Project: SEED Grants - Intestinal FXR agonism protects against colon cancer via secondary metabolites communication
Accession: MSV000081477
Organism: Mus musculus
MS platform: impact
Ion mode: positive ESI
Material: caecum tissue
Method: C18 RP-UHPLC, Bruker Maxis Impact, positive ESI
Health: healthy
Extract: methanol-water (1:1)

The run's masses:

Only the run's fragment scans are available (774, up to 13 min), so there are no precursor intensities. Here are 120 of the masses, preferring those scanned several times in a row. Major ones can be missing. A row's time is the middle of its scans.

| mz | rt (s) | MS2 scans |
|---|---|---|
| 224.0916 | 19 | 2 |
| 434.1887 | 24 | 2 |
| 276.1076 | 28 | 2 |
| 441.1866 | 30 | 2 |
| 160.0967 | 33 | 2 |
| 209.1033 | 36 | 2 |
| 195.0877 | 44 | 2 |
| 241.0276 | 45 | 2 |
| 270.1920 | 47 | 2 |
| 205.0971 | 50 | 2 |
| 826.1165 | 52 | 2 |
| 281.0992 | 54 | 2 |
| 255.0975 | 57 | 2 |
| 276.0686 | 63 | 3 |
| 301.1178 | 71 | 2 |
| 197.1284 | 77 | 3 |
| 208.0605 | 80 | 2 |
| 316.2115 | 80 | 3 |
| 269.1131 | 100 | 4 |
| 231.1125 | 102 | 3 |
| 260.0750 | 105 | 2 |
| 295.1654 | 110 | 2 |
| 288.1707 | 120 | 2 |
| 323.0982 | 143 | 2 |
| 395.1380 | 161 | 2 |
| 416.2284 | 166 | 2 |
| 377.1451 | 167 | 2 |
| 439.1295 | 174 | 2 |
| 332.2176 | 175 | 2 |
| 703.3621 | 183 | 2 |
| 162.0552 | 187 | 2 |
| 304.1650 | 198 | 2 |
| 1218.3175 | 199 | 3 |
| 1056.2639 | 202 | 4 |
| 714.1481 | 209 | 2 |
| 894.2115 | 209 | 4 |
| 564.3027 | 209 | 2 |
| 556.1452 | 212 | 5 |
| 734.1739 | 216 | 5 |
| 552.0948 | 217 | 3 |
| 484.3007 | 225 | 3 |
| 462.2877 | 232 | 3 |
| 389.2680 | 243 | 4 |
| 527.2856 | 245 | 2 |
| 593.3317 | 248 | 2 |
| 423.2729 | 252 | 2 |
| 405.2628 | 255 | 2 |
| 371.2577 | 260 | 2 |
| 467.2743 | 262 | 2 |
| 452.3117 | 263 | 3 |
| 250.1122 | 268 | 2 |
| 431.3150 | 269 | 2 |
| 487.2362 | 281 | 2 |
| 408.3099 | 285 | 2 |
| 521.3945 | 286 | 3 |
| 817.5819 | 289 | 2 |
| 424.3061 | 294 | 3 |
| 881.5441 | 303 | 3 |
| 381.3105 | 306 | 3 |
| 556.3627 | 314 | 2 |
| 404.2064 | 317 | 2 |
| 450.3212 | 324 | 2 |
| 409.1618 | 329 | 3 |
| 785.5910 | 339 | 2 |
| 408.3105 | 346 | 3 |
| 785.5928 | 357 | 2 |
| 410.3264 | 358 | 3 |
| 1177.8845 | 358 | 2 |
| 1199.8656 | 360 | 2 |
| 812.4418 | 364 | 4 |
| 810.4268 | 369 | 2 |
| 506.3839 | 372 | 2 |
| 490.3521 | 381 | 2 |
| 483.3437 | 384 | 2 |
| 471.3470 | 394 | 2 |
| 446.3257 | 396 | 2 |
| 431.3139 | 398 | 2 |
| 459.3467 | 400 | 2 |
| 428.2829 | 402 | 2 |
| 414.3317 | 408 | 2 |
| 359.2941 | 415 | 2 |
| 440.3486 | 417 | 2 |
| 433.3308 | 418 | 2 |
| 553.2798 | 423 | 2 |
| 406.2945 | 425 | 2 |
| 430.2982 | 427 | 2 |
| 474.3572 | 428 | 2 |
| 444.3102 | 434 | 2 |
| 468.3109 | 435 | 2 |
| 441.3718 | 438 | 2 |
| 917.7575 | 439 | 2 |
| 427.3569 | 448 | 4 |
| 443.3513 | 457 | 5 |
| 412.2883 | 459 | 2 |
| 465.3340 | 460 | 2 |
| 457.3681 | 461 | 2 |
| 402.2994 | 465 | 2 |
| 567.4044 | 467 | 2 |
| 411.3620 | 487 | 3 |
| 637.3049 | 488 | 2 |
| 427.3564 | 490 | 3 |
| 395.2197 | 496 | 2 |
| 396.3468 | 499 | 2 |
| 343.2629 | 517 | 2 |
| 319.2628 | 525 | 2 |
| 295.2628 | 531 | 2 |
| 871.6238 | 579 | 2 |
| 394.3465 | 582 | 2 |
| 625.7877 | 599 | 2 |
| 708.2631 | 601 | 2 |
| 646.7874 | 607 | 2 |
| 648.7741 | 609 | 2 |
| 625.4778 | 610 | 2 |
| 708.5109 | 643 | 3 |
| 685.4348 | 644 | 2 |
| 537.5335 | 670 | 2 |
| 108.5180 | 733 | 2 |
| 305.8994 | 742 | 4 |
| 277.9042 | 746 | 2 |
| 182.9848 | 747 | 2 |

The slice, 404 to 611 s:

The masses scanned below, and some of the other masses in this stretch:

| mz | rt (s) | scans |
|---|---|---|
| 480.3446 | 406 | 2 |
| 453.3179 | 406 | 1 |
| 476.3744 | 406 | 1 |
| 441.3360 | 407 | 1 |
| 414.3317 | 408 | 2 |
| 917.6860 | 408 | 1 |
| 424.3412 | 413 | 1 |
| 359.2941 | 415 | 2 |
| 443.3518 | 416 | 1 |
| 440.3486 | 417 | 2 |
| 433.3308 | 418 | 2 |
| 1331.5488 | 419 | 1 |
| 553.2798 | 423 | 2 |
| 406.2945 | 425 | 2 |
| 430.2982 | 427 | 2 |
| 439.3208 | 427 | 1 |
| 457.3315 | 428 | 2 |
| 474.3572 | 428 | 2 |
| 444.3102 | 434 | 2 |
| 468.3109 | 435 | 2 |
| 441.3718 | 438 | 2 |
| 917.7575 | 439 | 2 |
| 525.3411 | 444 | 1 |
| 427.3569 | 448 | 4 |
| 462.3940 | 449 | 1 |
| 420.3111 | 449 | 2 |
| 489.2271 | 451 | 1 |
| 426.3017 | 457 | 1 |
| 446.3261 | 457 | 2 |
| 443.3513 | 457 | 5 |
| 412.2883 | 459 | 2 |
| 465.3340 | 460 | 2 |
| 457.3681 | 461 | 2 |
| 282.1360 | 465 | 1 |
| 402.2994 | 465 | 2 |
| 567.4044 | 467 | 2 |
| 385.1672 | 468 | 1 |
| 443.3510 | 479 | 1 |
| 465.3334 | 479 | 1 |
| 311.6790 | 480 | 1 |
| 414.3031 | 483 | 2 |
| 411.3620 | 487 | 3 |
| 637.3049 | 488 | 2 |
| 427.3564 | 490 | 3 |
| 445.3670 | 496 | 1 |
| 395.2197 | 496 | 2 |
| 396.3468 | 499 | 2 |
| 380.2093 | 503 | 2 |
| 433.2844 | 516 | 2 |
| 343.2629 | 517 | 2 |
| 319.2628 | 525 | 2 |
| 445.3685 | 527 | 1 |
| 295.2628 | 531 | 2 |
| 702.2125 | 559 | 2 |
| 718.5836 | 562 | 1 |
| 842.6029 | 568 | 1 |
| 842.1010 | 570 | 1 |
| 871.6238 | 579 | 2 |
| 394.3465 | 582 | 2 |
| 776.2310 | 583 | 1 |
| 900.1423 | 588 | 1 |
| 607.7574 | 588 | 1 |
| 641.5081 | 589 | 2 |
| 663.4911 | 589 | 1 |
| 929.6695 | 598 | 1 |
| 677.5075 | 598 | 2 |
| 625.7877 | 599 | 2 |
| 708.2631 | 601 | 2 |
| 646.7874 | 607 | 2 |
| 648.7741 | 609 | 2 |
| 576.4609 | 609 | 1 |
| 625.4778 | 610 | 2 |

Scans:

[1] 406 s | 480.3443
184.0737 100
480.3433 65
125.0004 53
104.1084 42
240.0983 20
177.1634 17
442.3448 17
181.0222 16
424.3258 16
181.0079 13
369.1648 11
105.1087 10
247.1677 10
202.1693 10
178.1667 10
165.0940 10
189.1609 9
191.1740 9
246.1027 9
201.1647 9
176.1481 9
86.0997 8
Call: Likely formula C24H50NO6P ([M+H]+, ion C24H51NO6P+).
Annotated peaks: 480.3433: C24H51NO6P+ (precursor); 201.1647: C15H21+; 184.0737: C5H15NO4P+; 177.1634: C13H21+; 125.0004: C2H6O4P+
Chance of each structure for C24H50NO6P [M+H]+: 10% CCCCCCCCCCCCCCC=COCC(CO)OP(=O)([O-])OCC[N+](C)(C)C; 90% something else

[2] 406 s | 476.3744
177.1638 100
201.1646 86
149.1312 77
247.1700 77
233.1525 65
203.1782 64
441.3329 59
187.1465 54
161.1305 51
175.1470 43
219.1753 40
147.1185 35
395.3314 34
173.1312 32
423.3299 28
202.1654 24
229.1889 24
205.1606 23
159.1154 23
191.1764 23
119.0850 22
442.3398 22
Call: Low-mass fragments fit 119.0850 C9H11+.

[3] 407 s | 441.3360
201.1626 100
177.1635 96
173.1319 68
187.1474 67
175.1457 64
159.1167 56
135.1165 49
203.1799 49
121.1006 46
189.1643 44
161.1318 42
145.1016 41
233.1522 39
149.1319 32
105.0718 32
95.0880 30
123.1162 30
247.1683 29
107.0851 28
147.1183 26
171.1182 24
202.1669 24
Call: Composition C29H45O3+; not identified further.
Annotated peaks: 247.1683: C16H23O2+; 203.1799: C15H23+; 189.1643: C14H21+; 187.1474: C14H19+; 177.1635: C13H21+; 173.1319: C13H17+; 161.1318: C12H17+; 159.1167: C12H15+; 149.1319: C11H17+; 145.1016: C11H13+; 135.1165: C10H15+; 123.1162: C9H15+; 121.1006: C9H13+; 107.0851: C8H11+

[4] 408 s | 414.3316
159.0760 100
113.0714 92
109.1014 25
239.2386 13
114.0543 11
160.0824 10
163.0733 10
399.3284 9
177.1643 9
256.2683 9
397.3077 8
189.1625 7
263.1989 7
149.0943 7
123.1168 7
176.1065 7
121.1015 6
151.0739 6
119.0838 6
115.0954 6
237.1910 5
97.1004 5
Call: Likely formula C22H43N3O4 ([M+H]+, ion C22H44N3O4+). Class: Carboxylic acids and derivatives.
Annotated peaks: 177.1643: C13H21+; 176.1065: C11H14NO+; 163.0733: C8H9N3O+•; 159.0760: C6H11N2O3+; 123.1168: C9H15+; 121.1015: C9H13+; 114.0543: C5H8NO2+; 113.0714: C5H9N2O+; 109.1014: C8H13+; 97.1004: C7H13+
Chance of each structure for C22H43N3O4 [M+H]+: 6% Citrulline-C16:0, CCCCCCCCCCCCCCCC(=O)NC(CCCNC(N)=O)C(=O)O (in silico); 94% something else

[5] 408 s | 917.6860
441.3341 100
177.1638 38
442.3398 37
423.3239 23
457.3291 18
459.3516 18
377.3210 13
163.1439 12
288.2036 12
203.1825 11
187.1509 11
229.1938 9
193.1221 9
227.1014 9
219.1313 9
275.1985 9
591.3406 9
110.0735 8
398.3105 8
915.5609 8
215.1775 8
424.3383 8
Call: Ion formula probably C58H93O8+.

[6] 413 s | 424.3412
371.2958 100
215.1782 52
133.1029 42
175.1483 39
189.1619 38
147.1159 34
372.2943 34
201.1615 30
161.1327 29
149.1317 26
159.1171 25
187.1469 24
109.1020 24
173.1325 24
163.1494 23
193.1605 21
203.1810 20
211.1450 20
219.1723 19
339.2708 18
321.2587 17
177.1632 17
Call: Low-mass fragments fit 173.1325 C13H17+, 161.1327 C12H17+, 159.1171 C12H15+.

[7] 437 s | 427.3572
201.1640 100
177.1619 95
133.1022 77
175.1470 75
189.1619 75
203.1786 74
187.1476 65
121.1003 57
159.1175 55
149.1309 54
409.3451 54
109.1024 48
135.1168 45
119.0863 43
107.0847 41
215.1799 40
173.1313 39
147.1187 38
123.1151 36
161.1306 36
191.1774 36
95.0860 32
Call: Composition C29H47O2+; not identified further. A better scan would help confirm this.

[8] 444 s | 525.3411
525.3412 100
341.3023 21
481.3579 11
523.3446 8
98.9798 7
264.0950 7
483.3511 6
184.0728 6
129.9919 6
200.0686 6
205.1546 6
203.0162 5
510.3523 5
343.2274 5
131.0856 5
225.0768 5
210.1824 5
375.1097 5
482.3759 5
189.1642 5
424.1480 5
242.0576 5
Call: Low-mass fragments fit 131.0856 C10H11+.

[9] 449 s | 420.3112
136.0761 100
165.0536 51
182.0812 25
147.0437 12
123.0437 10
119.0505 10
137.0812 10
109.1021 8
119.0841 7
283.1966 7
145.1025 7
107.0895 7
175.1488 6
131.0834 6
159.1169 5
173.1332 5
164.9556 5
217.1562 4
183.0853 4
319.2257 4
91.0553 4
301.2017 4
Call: [M+H]+ of C25H41NO4; probably Tyr-C16:0, CCCCCCCCCCCCCCCC(=O)NC(Cc1ccc(O)cc1)C(=O)O or a near isomer.
Annotated peaks: 182.0812: C9H12NO3+; 175.1488: C13H19+; 173.1332: C13H17+; 159.1169: C12H15+; 147.0437: C9H7O2+; 136.0761: C8H10NO+; 123.0437: C7H7O2+; 109.1021: C8H13+
Chance of each structure for C25H41NO4 [M+H]+: 45% Tyr-C16:0, CCCCCCCCCCCCCCCC(=O)NC(Cc1ccc(O)cc1)C(=O)O; 55% something else

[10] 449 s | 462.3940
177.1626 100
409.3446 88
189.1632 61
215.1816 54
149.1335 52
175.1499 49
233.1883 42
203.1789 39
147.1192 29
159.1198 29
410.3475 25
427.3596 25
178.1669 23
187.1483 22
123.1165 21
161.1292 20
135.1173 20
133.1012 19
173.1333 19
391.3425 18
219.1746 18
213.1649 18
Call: Low-mass fragments fit 135.1173 C10H15+, 133.1012 C10H13+, 123.1165 C9H15+.

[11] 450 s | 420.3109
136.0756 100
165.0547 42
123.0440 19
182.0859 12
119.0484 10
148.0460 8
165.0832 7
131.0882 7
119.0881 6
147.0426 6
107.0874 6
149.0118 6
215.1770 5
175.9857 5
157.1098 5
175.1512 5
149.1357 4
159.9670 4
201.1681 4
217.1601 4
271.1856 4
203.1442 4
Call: [M+H]+ of C25H41NO4; probably Tyr-C16:0, CCCCCCCCCCCCCCCC(=O)NC(Cc1ccc(O)cc1)C(=O)O or a near isomer.
Annotated peaks: 165.0547: C9H9O3+; 136.0756: C8H10NO+; 123.0440: C7H7O2+; 119.0484: C8H7O+
Chance of each structure for C25H41NO4 [M+H]+: 14% Tyr-C16:0, CCCCCCCCCCCCCCCC(=O)NC(Cc1ccc(O)cc1)C(=O)O; 86% something else

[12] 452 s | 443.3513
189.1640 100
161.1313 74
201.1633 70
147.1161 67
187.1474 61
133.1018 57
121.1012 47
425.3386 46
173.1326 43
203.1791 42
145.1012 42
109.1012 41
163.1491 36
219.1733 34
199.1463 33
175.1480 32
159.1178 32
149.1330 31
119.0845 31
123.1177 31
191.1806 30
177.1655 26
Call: Likely formula C29H46O3 ([M+H]+, ion C29H47O3+). Class: Prenol lipids.
Annotated peaks: 203.1791: C15H23+; 201.1633: C15H21+; 189.1640: C14H21+; 187.1474: C14H19+; 175.1480: C13H19+; 173.1326: C13H17+; 163.1491: C12H19+; 159.1178: C12H15+; 149.1330: C11H17+; 147.1161: C11H15+; 145.1012: C11H13+; 133.1018: C10H13+; 123.1177: C9H15+; 121.1012: C9H13+; 109.1012: C8H13+

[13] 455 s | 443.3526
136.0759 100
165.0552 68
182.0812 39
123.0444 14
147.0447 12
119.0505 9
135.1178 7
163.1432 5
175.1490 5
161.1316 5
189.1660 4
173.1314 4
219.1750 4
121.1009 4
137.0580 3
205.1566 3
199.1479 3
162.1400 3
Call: Composition C29H47O3+; not identified further. A better scan would help confirm this. Much of the strong signal is not assigned to this ion.

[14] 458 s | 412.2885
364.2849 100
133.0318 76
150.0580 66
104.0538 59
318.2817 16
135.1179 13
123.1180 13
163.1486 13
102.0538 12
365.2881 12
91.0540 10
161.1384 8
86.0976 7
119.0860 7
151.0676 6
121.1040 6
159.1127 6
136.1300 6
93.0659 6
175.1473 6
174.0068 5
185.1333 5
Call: Tentatively the lipid FA 18:2 amide of methionine (C23H41NO3S, [M+H]+).
Annotated peaks: 364.2849: C22H38NO3+; 185.1333: C14H17+; 175.1473: C13H19+; 163.1486: C12H19+; 150.0580: C5H12NO2S+; 133.0318: C5H9O2S+; 119.0860: C9H11+; 104.0538: C4H10NS+; 91.0540: C7H7+

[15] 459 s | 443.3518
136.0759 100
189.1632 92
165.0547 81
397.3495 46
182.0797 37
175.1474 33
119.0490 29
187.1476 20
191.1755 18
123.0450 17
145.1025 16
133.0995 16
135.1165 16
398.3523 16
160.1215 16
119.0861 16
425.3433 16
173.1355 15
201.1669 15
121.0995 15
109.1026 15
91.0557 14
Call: Ion formula probably C29H47O3+. A better scan would help confirm this.

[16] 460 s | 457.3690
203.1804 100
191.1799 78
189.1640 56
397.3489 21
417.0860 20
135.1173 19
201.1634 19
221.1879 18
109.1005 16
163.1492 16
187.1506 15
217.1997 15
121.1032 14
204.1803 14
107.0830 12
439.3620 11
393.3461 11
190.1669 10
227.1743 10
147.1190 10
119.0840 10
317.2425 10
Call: Losses from the precursor: C2H4O2 to 397.3489. Low-mass fragments fit 135.1173 C10H15+.

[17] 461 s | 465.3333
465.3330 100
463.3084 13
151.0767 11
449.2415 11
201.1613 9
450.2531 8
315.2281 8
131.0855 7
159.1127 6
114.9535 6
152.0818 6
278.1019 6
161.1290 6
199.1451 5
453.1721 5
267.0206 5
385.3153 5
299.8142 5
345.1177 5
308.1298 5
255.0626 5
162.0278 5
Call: Appears at about the same time as scan 12, and the two masses fit one molecule, C29H46O3, as [M+H]+ there and [M+Na]+ here. The ion is then C29H46NaO3+.

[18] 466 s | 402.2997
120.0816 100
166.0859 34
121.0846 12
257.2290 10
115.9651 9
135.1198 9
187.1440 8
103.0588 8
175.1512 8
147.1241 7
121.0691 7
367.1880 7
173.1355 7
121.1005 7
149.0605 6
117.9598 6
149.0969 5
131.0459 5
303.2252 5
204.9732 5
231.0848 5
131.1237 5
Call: Probably FA 16:1 amide of phenylalanine, C25H39NO3, as [M+H]+.
Annotated peaks: 166.0859: C9H12NO2+; 149.0969: C10H13O+; 149.0605: C9H9O2+; 121.1005: C9H13+; 120.0816: C8H10N+

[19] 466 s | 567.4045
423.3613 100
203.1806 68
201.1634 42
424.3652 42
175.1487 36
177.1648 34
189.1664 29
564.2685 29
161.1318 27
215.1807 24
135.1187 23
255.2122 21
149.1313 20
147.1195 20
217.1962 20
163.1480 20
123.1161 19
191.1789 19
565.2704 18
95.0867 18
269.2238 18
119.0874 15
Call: Ion formula probably C36H55O5+. A better scan would help confirm this.

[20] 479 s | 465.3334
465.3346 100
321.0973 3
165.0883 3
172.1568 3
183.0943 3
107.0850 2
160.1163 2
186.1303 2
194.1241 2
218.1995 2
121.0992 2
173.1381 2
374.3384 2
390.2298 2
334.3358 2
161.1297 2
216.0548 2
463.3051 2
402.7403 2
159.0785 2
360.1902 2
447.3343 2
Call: Composition C29H46NaO3+; not identified further. Another ion of the same compound would help confirm this.

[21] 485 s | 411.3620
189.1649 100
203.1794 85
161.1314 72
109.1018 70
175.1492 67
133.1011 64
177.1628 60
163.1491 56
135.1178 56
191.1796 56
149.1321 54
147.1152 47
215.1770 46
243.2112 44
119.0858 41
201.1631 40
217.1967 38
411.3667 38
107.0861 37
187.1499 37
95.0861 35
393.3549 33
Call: Composition C29H47O+; not identified further. A better scan would help confirm this.

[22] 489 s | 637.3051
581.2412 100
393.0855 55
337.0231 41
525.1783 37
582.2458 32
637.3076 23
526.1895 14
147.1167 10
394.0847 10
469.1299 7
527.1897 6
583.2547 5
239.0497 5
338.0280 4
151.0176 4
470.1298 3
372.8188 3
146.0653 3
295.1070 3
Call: Ion formula probably C33H51O8P2+.
Annotated peaks: 637.3076: C33H51O8P2+ (precursor); 581.2412: C29H43O8P2+; 526.1895: C25H36O8P2+•; 393.0855: C15H23O8P2+; 337.0231: C11H15O8P2+; 147.1167: C11H15+
Chance of each structure for C33H50O8P2 [M+H]+: 47% CC(C)(C)c1ccc(OP2(=O)OCC3(CO2)COP(=O)(Oc2ccc(C(C)(C)C)cc2C(C)(C)C)OC3)c(C(C)(C)C)c1; 53% something else

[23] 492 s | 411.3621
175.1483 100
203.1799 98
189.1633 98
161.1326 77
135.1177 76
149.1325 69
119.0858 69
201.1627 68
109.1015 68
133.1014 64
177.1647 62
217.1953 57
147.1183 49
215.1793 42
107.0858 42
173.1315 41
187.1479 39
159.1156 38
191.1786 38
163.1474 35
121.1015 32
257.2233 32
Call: Likely formula C29H46O ([M+H]+, ion C29H47O+).
Annotated peaks: 217.1953: C16H25+; 215.1793: C16H23+; 203.1799: C15H23+; 191.1786: C14H23+; 189.1633: C14H21+; 187.1479: C14H19+; 177.1647: C13H21+; 175.1483: C13H19+; 173.1315: C13H17+; 163.1474: C12H19+; 161.1326: C12H17+; 149.1325: C11H17+; 135.1177: C10H15+; 133.1014: C10H13+; 121.1015: C9H13+; 119.0858: C9H11+; 109.1015: C8H13+; 107.0858: C8H11+
Chance of each structure for C29H46O [M+H]+: 29% CC1(C)CCC2CCC3(C)C(=CCC4C5(C)CCC(=O)C(C)(C)C5CCC43C)C2C1; 3% CC1CCC2(C)CCC3(C)C(=CCC4C5(C)CCC(=O)C(C)C5CCC43C)C2C1C; 68% something else

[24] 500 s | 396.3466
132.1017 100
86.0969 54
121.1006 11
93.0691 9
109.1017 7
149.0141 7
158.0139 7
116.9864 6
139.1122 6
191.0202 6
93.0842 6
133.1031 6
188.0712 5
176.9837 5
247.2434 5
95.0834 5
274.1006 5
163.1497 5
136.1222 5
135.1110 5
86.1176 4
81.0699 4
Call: Tentatively the lipid FA 18:1 amide of leucine (C24H45NO3, [M+H]+).
Annotated peaks: 139.1122: C9H15O+; 132.1017: C6H14NO2+; 121.1006: C9H13+; 109.1017: C8H13+; 93.0691: C7H9+; 86.0969: C5H12N+; 81.0699: C6H9+

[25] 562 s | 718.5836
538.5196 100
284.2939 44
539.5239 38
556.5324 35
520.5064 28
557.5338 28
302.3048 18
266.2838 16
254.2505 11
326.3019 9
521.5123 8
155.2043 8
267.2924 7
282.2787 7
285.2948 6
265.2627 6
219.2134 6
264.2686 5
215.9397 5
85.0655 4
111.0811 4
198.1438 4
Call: Probably HexCer 34:0;O3, C40H79NO9, as [M+H]+.
Annotated peaks: 538.5196: C34H68NO3+; 302.3048: C18H40NO2+; 284.2939: C18H38NO+; 282.2787: C18H36NO+; 266.2838: C18H36N+; 264.2686: C18H34N+

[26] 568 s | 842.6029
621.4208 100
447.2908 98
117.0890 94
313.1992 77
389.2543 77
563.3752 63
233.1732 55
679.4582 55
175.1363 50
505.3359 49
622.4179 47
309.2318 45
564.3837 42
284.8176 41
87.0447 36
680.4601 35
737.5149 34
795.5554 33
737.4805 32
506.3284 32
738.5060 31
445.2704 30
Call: Not annotated.

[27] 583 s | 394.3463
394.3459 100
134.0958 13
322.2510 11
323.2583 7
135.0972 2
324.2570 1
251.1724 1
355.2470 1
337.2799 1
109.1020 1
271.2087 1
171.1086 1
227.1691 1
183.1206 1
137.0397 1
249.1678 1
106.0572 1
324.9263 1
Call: Composition C28H44N+; not identified further. A better scan would help confirm this.

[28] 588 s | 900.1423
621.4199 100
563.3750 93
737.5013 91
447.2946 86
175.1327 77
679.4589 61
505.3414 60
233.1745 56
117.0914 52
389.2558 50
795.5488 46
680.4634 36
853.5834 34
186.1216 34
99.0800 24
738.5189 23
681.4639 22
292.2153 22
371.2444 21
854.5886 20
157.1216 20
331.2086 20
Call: Low-mass fragments fit 117.0914 C6H13O2+, 99.0800 C6H11O+.

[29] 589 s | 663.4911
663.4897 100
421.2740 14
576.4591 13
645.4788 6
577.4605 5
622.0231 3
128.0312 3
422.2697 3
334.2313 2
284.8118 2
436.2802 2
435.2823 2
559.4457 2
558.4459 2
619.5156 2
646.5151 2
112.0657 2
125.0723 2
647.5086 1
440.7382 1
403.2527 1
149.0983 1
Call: Ion formula probably C36H68N2NaO7+.

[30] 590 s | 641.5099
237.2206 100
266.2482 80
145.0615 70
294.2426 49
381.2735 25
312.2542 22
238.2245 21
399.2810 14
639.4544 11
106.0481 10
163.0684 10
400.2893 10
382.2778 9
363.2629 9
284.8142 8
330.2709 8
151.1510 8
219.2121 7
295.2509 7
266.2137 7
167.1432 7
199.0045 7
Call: Likely formula C36H68N2O7 ([M+H]+, ion C36H69N2O7+).
Annotated peaks: 381.2735: C21H37N2O4+; 312.2542: C18H34NO3+; 294.2426: C18H32NO2+; 266.2482: C17H32NO+; 237.2206: C16H29O+; 167.1432: C11H19O+; 145.0615: C5H9N2O3+
Chance of each structure for C36H68N2O7 [M+H]+: 9% CC(C)CCCCCCCCCCCC(=O)OC(CCCCCCCCCCC(C)C)CC(=O)NCC(=O)NC(CO)C(=O)O; 9% Topostin D (D640), CCCCCCCCCCCCCC(CC(=O)NCC(=O)NC(CO)C(=O)O)OC(=O)CCCCCCCCCCCC(C)C; 5% NAGlySer 15:0/16:0, CCCCCCCCCCCCCCC(=O)OC(CCCCCCCC)CCCCCCC(=O)NCC(=O)NC(CO)C(=O)O; 77% something else

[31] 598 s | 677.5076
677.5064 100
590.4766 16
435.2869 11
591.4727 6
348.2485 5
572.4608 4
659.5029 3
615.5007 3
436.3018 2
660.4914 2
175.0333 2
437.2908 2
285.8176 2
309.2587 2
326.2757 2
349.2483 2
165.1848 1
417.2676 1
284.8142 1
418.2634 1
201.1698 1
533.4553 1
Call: Composition C37H70N2NaO7+; not identified further. A better scan would help confirm this.

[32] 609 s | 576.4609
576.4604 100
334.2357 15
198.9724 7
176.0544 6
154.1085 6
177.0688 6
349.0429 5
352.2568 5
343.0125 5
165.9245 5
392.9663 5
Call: Composition C33H63NNaO5+; not identified further. A better scan would help confirm this.

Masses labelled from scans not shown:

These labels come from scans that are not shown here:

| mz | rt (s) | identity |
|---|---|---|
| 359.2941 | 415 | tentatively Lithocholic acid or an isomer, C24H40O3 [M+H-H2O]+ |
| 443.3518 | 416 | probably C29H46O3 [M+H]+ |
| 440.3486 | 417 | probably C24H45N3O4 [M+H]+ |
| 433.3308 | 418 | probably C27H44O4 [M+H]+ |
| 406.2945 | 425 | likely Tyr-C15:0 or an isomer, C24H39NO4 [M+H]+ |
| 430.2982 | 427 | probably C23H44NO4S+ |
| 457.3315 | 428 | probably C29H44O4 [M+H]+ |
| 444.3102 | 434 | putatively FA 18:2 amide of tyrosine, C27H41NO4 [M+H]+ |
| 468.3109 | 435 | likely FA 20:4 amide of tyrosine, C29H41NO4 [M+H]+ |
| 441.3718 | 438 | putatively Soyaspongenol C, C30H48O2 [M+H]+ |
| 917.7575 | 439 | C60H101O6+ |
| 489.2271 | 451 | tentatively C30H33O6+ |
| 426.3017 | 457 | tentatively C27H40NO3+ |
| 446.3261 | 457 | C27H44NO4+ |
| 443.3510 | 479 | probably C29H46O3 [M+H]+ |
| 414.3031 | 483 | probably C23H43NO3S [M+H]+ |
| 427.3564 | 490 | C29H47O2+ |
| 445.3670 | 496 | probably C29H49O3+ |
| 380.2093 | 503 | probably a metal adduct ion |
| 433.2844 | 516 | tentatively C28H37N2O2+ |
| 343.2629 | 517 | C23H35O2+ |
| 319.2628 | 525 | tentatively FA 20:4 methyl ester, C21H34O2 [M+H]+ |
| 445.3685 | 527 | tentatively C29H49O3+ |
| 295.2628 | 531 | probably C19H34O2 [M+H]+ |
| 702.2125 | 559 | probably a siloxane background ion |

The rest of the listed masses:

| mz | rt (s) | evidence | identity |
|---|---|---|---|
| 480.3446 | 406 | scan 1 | probably C24H50NO6P [M+H]+ |
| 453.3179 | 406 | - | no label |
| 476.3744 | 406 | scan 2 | no label |
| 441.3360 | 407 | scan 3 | C29H45O3+ |
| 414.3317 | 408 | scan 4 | probably C22H43N3O4 [M+H]+ |
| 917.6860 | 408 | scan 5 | tentatively C58H93O8+ |
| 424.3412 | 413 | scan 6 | no label |
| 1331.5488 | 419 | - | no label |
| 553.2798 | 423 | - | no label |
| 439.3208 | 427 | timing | probably [M+H-H2O]+ of the molecule that gives 457.3315 (C29H44O4) |
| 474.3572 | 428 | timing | probably [M+NH4]+ of the molecule that gives 457.3315 (C29H44O4) |
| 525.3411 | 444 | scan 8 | no label |
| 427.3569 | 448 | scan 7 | probably C29H47O2+ |
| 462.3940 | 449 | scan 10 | no label |
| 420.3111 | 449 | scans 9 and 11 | likely Tyr-C16:0 or an isomer, C25H41NO4 [M+H]+ |
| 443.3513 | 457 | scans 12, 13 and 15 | probably C29H46O3 [M+H]+ |
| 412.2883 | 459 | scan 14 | tentatively FA 18:2 amide of methionine, C23H41NO3S [M+H]+ |
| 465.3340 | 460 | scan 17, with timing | probably [M+Na]+ of the molecule that gives 443.3513 (C29H46O3) |
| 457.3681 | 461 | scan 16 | no label |
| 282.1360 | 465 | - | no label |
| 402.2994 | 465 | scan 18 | likely FA 16:1 amide of phenylalanine, C25H39NO3 [M+H]+ |
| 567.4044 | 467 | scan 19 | tentatively C36H55O5+ |
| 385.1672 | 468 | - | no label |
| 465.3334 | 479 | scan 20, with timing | probably [M+Na]+ of the molecule that gives 443.3510 (C29H46O3) |
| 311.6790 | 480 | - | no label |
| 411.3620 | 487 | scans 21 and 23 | probably C29H46O [M+H]+ |
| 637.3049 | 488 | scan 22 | tentatively C33H51O8P2+ |
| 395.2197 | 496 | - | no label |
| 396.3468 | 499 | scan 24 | tentatively FA 18:1 amide of leucine, C24H45NO3 [M+H]+ |
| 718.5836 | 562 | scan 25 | likely HexCer 34:0;O3, C40H79NO9 [M+H]+ |
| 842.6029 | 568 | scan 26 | no label |
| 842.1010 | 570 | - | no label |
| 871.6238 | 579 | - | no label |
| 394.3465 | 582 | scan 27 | probably C28H44N+ |
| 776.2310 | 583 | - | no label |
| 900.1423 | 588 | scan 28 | no label |
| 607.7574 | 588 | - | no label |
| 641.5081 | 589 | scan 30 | probably C36H68N2O7 [M+H]+ |
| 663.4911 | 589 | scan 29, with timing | probably [M+Na]+ of the molecule that gives 641.5081 (C36H68N2O7) |
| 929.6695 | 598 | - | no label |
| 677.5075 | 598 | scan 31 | probably C37H70N2NaO7+ |
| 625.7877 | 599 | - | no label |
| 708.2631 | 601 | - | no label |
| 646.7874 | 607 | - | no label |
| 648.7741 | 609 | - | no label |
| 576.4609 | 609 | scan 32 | probably C33H63NNaO5+ |
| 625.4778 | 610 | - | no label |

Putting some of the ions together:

- At 428 s, 3 masses probably come from one molecule, C29H44O4: 457.3315 [M+H]+, 474.3572 [M+NH4]+ and 439.3208 [M+H-H2O]+.
- At 457 s, 2 masses probably come from one molecule, C29H46O3: 443.3513 [M+H]+ and 465.3340 [M+Na]+.
- At 479 s, 2 masses probably come from one molecule, C29H46O3: 443.3510 [M+H]+ and 465.3334 [M+Na]+.
- At 589 s, 2 masses probably come from one molecule, C36H68N2O7: 641.5081 [M+H]+ and 663.4911 [M+Na]+.